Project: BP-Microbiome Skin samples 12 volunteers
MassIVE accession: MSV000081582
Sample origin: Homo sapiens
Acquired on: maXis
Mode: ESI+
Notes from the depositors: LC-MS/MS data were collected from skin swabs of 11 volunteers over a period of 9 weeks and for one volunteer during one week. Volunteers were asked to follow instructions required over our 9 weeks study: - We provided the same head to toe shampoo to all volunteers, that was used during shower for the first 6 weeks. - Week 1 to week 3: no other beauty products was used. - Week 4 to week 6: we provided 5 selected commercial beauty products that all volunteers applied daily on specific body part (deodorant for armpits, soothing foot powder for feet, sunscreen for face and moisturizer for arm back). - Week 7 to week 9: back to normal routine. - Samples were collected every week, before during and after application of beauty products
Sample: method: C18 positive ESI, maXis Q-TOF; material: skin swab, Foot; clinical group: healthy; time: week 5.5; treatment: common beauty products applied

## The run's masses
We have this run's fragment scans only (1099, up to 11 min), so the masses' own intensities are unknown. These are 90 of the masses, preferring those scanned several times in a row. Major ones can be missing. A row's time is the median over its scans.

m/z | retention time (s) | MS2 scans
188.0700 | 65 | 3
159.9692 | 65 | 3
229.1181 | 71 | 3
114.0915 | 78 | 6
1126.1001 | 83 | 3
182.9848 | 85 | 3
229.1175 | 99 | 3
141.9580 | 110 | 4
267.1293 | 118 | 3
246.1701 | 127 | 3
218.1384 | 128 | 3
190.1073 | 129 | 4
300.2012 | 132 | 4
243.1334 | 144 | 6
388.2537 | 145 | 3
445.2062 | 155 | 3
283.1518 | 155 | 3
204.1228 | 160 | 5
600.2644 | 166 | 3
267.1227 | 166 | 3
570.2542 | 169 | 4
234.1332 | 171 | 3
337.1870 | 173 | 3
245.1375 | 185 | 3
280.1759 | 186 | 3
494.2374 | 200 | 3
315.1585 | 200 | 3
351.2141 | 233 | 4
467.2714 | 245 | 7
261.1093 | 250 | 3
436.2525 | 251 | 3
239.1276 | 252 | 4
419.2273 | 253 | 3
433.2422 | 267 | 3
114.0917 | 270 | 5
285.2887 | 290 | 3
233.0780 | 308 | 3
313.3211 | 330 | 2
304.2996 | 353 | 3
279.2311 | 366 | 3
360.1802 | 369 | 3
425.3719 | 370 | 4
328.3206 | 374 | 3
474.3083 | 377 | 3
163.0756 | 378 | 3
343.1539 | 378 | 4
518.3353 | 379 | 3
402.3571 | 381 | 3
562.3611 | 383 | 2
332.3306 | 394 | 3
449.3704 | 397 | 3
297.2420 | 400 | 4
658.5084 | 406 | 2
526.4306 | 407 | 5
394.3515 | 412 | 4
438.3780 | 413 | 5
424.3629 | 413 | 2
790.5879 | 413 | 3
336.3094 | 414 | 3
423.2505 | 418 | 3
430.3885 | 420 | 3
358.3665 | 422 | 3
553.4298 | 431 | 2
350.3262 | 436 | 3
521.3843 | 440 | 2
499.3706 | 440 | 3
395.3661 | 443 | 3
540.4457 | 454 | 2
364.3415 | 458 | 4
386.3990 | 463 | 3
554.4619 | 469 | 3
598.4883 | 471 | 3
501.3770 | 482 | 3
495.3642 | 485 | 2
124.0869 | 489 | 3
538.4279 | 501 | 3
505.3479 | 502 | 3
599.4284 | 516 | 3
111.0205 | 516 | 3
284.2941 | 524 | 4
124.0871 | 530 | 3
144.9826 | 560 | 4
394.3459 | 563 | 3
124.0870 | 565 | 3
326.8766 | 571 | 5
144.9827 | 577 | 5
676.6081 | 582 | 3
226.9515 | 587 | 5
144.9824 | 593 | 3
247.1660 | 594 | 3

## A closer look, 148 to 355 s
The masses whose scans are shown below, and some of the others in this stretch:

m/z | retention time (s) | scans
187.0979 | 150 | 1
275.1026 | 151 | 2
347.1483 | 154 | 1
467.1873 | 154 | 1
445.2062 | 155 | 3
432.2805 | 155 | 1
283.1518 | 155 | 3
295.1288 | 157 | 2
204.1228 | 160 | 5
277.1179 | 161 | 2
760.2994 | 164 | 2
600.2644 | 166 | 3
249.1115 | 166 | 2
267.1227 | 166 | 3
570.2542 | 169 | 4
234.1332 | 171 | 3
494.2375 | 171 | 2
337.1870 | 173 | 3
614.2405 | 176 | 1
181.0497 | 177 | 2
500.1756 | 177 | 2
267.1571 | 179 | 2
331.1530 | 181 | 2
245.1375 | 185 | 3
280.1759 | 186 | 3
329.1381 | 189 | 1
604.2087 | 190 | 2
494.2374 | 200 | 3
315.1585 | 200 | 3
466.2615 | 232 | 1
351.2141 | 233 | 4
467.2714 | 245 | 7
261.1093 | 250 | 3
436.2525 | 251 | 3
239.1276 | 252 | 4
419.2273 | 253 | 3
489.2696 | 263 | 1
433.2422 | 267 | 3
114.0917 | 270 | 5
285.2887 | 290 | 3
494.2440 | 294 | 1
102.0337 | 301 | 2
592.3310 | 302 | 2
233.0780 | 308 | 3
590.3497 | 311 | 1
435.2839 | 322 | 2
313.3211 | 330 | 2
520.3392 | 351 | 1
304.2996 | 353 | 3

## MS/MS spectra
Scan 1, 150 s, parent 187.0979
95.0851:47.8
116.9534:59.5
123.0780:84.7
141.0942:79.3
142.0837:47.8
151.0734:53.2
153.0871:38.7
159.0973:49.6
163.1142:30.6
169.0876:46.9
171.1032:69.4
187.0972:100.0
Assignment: Composition C9H15O4+; not identified further. This scan alone may not settle the call.

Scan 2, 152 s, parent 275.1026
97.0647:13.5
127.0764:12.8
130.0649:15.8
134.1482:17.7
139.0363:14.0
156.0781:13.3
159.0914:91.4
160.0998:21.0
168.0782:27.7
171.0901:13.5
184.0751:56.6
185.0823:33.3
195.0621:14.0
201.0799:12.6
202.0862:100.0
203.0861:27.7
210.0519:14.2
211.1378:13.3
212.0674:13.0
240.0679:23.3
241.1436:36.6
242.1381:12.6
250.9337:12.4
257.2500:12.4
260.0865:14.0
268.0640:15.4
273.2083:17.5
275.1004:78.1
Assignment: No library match. Formula candidates: C14H15N2O4+, score 0.95. Top candidate: [M+H]+ of C14H14N2O4. Under C14H15N2O4+: fragment formulas: 202.0862 C12H12NO2+, 184.0751 C12H10NO+, 171.0901 C11H11N2+, 159.0914 C10H11N2+, 130.0649 C9H8N+, 127.0764 C7H11O2+, 97.0647 C6H9O+.

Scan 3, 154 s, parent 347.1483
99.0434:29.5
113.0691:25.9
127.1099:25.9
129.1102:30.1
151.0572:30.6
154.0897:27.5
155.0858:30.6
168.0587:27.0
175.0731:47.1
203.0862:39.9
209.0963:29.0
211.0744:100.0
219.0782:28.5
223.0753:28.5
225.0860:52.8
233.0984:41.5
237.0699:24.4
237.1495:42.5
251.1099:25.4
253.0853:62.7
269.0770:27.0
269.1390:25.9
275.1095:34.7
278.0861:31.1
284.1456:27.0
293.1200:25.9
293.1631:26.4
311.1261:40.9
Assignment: Best ion formula, uncertain: C19H23O6+. This scan alone may not settle the call. Some main peaks are unassigned, so the spectrum may be mixed.

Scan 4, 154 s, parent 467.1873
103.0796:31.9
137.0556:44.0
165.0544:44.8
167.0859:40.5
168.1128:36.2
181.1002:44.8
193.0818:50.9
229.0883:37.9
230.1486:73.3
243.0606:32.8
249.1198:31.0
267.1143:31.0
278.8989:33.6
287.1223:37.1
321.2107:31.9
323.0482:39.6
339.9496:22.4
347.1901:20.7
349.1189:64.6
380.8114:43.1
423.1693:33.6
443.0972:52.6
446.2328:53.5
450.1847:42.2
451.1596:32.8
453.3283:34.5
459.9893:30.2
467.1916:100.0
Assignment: Best ion formula, uncertain: C21H32NaO10+. Another ion of the same compound would help confirm this. Some main peaks are unassigned, so the spectrum may be mixed.

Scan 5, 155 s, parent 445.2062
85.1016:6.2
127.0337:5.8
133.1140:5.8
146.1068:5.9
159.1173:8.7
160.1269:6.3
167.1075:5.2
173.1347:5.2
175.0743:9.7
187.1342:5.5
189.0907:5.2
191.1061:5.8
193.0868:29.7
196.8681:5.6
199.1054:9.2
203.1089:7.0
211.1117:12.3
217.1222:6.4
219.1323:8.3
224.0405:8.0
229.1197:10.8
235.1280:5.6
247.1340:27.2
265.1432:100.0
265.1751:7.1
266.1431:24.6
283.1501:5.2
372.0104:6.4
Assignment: Ion C21H33O10+, likely [M+H]+ of C21H32O10; structure open. (p = 0.80).
Annotated peaks:
85.1016: C6H13+
159.1173: C12H15+
167.1075: C10H15O2+
175.0743: C11H11O2+
187.1342: C10H19O3+
189.0907: C12H13O2+
191.1061: C12H15O2+
193.0868: C11H13O3+
211.1117: C15H15O+
217.1222: C14H17O2+
247.1340: C15H19O3+
265.1432: C15H21O4+
Chance of each structure for C21H32O10 [M+H]+:
0.43 dihydrophaseic acid 4-O-glucoside, CC(C=CC1(O)C2(C)COC1(C)CC(OC1OC(CO)C(O)C(O)C1O)C2)=CC(=O)O
0.57 something else

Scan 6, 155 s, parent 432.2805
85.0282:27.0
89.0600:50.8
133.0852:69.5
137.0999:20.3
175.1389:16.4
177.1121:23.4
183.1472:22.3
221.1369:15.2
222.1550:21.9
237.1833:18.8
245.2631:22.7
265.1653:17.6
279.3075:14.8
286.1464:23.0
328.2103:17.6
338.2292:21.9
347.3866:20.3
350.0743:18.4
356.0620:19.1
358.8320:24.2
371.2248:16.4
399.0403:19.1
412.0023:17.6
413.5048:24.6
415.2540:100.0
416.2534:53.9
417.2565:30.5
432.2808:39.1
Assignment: Best ion formula, uncertain: C18H42NO10+. Another ion of the same compound would help confirm this.

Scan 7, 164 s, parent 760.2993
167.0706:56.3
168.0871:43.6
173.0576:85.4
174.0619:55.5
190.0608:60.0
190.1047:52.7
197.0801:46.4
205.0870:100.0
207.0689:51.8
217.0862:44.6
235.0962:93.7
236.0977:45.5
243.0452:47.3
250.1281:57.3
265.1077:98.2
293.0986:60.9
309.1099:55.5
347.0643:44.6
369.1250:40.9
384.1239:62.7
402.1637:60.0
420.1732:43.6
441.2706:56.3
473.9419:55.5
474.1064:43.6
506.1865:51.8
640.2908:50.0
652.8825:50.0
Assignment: Composition C34H50NO18+; not identified further. (p = 1.00). Likely class: Lignan glycosides.
Annotated peaks:
167.0706: C9H11O3+
168.0871: C5H14NO5+
197.0801: C10H13O4+
205.0870: C12H13O3+
217.0862: C13H13O3+
235.0962: C13H15O4+
250.1281: C10H20NO6+
265.1077: C14H17O5+
309.1099: C19H17O4+
369.1250: C28H17O+
384.1239: C24H18NO4+
402.1637: C14H28NO12+
420.1732: C14H30NO13+
441.2706: C20H41O10+
474.1064: C15H24NO16+
506.1865: C21H32NO13+
640.2908: C31H46NO13+

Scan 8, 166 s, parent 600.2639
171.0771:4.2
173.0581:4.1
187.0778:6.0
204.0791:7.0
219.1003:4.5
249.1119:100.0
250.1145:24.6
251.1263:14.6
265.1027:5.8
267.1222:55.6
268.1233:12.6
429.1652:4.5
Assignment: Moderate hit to Lyoniresinol 9'-glucoside, COc1cc(C2c3c(cc(OC)c(O)c3OC)CC(CO)C2COC2OC(CO)C(O)C(O)C2O)cc(OC)c1O; C28H38O13 as [M+NH4]+. The formula is firmer than the structure. Could also be COc1cc(C2c3c(cc(OC)c(O)c3OC)CC(COC3OC(CO)C(O)C(O)C3O)C2CO)cc(OC)c1O. Class: Lignan glycosides.
Annotated peaks:
173.0581: C11H9O2+
204.0791: C15H10N+
219.1003: C13H15O3+
249.1119: C14H17O4+
251.1263: C14H19O4+
267.1222: C14H19O5+

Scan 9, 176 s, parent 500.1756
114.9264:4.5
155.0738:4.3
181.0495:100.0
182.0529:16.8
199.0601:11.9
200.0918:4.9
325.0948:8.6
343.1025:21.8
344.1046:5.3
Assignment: Ion C22H30NO12+, likely [M+NH4]+ of C22H26O12; structure open. (p = 0.94). Likely class: Tannins.
Annotated peaks:
181.0495: C9H9O4+
199.0601: C9H11O5+
200.0918: C9H14NO4+
343.1025: C15H19O9+
Chance of each structure for C22H26O12 [M+NH4]+:
0.23 4-Hydroxy-2-methoxyphenol 1-O-(6-O-syringoyl)glucoside, COc1cc(O)ccc1OC1OC(COC(=O)c2cc(OC)c(O)c(OC)c2)C(O)C(O)C1O
0.12 COc1cc(OC2OC(COC(=O)c3cc(OC)c(O)c(OC)c3)C(O)C(O)C2O)ccc1O
0.65 something else

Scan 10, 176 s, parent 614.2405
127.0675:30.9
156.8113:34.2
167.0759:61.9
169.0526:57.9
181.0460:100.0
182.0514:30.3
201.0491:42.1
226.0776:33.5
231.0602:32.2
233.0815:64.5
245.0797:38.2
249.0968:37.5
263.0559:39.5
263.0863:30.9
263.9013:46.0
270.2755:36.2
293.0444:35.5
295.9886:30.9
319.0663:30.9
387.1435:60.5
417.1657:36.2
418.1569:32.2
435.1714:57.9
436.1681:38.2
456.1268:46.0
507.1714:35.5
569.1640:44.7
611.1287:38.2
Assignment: Best ion formula, uncertain: C28H40NO14+. This scan alone may not settle the call. (p = 0.72).
Annotated peaks:
233.0815: C13H13O4+
245.0797: C14H13O4+
249.0968: C10H17O7+
263.0559: C13H11O6+
263.0863: C21H11+
293.0444: C17H9O5+
295.9886: C7H6NO12+
319.0663: C12H15O10+
387.1435: C21H23O7+
417.1657: C26H25O5+
418.1569: C14H28NO13+
435.1714: C15H31O14+
436.1681: C14H30NO14+
507.1714: C21H31O14+

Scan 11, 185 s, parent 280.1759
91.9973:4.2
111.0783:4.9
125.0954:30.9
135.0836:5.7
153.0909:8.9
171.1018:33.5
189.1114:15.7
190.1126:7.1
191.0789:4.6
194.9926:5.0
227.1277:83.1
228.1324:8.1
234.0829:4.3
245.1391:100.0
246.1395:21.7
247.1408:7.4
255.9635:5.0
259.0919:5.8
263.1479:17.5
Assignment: Tentative: MG 9:1;O2 (C12H22O6, [M+NH4]+). Only the carbons, unsaturation and extra oxygens of the chain are known.
Annotated peaks:
125.0954: C8H13O+
153.0909: C9H13O2+
171.1018: C9H15O3+
227.1277: C12H19O4+ (2 H2O + NH3 lost)
245.1391: C12H21O5+ (H2O + NH3 lost)

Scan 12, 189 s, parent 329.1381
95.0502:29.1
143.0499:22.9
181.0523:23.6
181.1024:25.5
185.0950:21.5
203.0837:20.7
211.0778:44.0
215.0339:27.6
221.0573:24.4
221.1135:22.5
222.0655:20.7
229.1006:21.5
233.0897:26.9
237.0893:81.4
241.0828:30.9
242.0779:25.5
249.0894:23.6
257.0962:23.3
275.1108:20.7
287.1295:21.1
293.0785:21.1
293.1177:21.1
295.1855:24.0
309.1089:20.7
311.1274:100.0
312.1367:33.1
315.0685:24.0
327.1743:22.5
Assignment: Composition C19H21O5+; not identified further. (p = 0.90).
Annotated peaks:
95.0502: C6H7O+
143.0499: C10H7O+
181.1024: C14H13+
185.0950: C13H13O+
203.0837: C16H11+
215.0339: C12H7O4+
229.1006: C18H13+
237.0893: C16H13O2+ (C3H8O3 lost)
249.0894: C17H13O2+
257.0962: C19H13O+
287.1295: C17H19O4+ (C2H2O lost)
293.1177: C19H17O3+ (2 H2O lost)
311.1274: C19H19O4+ (H2O lost)

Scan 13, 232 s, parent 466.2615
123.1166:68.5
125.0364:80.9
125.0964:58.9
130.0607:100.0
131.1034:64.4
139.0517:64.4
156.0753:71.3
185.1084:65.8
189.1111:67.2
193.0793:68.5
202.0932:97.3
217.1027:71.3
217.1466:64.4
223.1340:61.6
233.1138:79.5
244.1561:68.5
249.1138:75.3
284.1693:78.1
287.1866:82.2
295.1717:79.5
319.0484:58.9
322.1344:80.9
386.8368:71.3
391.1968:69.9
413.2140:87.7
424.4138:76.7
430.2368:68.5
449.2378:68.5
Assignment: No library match. Formula: undetermined. Neutral losses: 2 H2O to 430.2368. By mass alone: 123.1166 C9H15+.

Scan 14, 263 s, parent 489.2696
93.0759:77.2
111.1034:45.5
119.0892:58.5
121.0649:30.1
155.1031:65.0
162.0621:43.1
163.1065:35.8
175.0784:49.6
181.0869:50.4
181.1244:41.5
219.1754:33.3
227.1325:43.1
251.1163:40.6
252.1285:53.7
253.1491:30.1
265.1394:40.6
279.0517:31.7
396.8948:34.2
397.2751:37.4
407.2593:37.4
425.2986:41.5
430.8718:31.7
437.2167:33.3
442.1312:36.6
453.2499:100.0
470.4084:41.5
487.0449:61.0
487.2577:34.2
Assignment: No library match. Formula: undetermined. Neutral losses: 2 H2O to 453.2499. By mass alone: 163.1065 C6H15N2O3+.

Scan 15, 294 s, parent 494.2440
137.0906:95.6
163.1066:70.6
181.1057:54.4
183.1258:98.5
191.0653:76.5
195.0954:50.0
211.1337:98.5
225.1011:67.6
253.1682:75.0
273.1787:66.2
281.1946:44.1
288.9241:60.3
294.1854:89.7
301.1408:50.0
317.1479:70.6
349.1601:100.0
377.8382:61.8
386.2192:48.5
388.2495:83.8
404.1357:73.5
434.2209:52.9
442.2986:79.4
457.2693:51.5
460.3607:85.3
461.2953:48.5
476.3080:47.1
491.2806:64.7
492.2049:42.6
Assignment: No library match. Formula: undetermined. Neutral losses: C2H4O2 to 434.2209. By mass alone: 163.1066 C6H15N2O3+.

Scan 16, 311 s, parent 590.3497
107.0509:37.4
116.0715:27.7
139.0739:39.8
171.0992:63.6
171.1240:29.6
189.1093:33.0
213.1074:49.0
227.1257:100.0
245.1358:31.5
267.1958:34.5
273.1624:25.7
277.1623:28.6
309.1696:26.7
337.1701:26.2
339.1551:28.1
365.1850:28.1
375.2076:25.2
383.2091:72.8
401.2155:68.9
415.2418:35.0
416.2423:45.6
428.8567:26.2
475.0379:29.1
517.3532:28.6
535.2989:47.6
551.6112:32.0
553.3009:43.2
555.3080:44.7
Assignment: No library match. Formula: undetermined. Neutral losses: H2O + NH3 to 555.3080. By mass alone: 116.0715 C5H10NO2+.

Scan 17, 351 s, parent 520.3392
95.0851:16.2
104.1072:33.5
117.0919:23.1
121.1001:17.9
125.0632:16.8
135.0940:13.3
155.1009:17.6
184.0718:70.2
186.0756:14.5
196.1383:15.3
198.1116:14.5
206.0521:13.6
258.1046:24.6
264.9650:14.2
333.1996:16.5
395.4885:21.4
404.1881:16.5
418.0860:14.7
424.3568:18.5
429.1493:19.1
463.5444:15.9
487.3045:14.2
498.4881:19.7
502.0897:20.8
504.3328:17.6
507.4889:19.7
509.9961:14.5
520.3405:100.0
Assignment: Fragments are those of a lysophosphatidylcholine. Mass fits LPC 18:2, C26H50NO7P, as [M+H]+.
Annotated peaks:
95.0851: C7H11+
104.1072: C5H14NO+
117.0919: C6H13O2+
121.1001: C9H13+
184.0718: C5H15NO4P+
198.1116: C10H16NO3+
520.3405: C26H51NO7P+ (precursor)

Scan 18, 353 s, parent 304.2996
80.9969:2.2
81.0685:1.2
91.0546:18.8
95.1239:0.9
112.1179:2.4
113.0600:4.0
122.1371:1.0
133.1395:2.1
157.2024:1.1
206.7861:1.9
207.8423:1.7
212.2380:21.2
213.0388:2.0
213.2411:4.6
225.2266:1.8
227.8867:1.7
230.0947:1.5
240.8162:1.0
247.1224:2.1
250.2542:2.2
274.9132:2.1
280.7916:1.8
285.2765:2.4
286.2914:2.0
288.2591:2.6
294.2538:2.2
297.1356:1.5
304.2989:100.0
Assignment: Composition C21H38N+; not identified further. (p = 0.99). Likely class: Benzene and substituted derivatives.
Annotated peaks:
81.0685: C6H9+
91.0546: C7H7+
212.2380: C14H30N+ (C7H8 lost)
250.2542: C17H32N+ (C4H6 lost)
304.2989: C21H38N+ (precursor)

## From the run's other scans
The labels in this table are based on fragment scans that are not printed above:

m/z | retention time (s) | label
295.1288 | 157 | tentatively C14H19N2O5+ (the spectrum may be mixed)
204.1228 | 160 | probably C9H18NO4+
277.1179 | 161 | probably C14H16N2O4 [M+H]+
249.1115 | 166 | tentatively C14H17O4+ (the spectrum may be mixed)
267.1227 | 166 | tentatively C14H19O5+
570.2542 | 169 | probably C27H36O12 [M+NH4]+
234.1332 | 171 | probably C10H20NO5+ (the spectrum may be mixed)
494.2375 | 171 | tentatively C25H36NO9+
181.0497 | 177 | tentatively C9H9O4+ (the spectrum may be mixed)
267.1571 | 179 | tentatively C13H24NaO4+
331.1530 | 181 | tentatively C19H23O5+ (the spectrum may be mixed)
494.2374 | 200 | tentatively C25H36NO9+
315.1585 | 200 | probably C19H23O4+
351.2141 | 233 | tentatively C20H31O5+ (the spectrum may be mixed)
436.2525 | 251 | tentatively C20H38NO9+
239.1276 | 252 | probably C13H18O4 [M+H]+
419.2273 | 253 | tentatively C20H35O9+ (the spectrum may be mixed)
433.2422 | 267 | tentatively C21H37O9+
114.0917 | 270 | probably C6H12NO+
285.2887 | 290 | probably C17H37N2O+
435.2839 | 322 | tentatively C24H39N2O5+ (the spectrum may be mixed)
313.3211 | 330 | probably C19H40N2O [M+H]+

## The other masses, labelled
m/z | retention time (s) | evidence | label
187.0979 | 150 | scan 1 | probably C9H15O4+
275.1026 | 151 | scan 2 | unknown
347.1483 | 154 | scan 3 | tentatively C19H23O6+ (the spectrum may be mixed)
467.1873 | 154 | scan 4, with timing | probably [M+Na]+ of the molecule that gives 445.2062 (C21H32O10)
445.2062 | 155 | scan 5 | probably C21H32O10 [M+H]+
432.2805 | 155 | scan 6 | tentatively C18H42NO10+, in a PEG-type series, so probably a contaminant
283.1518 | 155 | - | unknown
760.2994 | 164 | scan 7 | C34H50NO18+
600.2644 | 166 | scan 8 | tentatively Lyoniresinol 9'-glucoside or an isomer, C28H38O13 [M+NH4]+
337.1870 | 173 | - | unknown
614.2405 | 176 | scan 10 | tentatively C28H40NO14+
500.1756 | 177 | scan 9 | probably C22H26O12 [M+NH4]+
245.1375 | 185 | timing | probably [M+H-H2O]+ of the molecule that gives 280.1759 (tentatively MG 9:1;O2 or an isomer)
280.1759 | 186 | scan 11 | tentatively MG 9:1;O2 or an isomer, C12H22O6 [M+NH4]+
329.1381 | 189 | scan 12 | C19H21O5+
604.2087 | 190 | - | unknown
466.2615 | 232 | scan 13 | unknown
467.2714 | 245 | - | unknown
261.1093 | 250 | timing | probably [M+Na]+ of the molecule that gives 239.1276 (C13H18O4)
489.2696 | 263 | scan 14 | unknown
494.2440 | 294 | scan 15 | unknown
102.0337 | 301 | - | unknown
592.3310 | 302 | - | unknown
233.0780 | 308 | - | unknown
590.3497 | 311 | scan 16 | unknown
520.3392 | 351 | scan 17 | LPC 18:2, C26H50NO7P [M+H]+
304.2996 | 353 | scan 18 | C21H38N+

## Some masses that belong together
- At 155 s, 2 masses probably come from one molecule, C21H32O10: 445.2062 [M+H]+ and 467.1873 [M+Na]+.
- At 186 s, 2 masses probably come from one molecule, tentatively MG 9:1;O2 or an isomer (C12H22O6): 280.1759 [M+NH4]+ and 245.1375 [M+H-H2O]+.
- At 252 s, 2 masses probably come from one molecule, C13H18O4: 239.1276 [M+H]+ and 261.1093 [M+Na]+.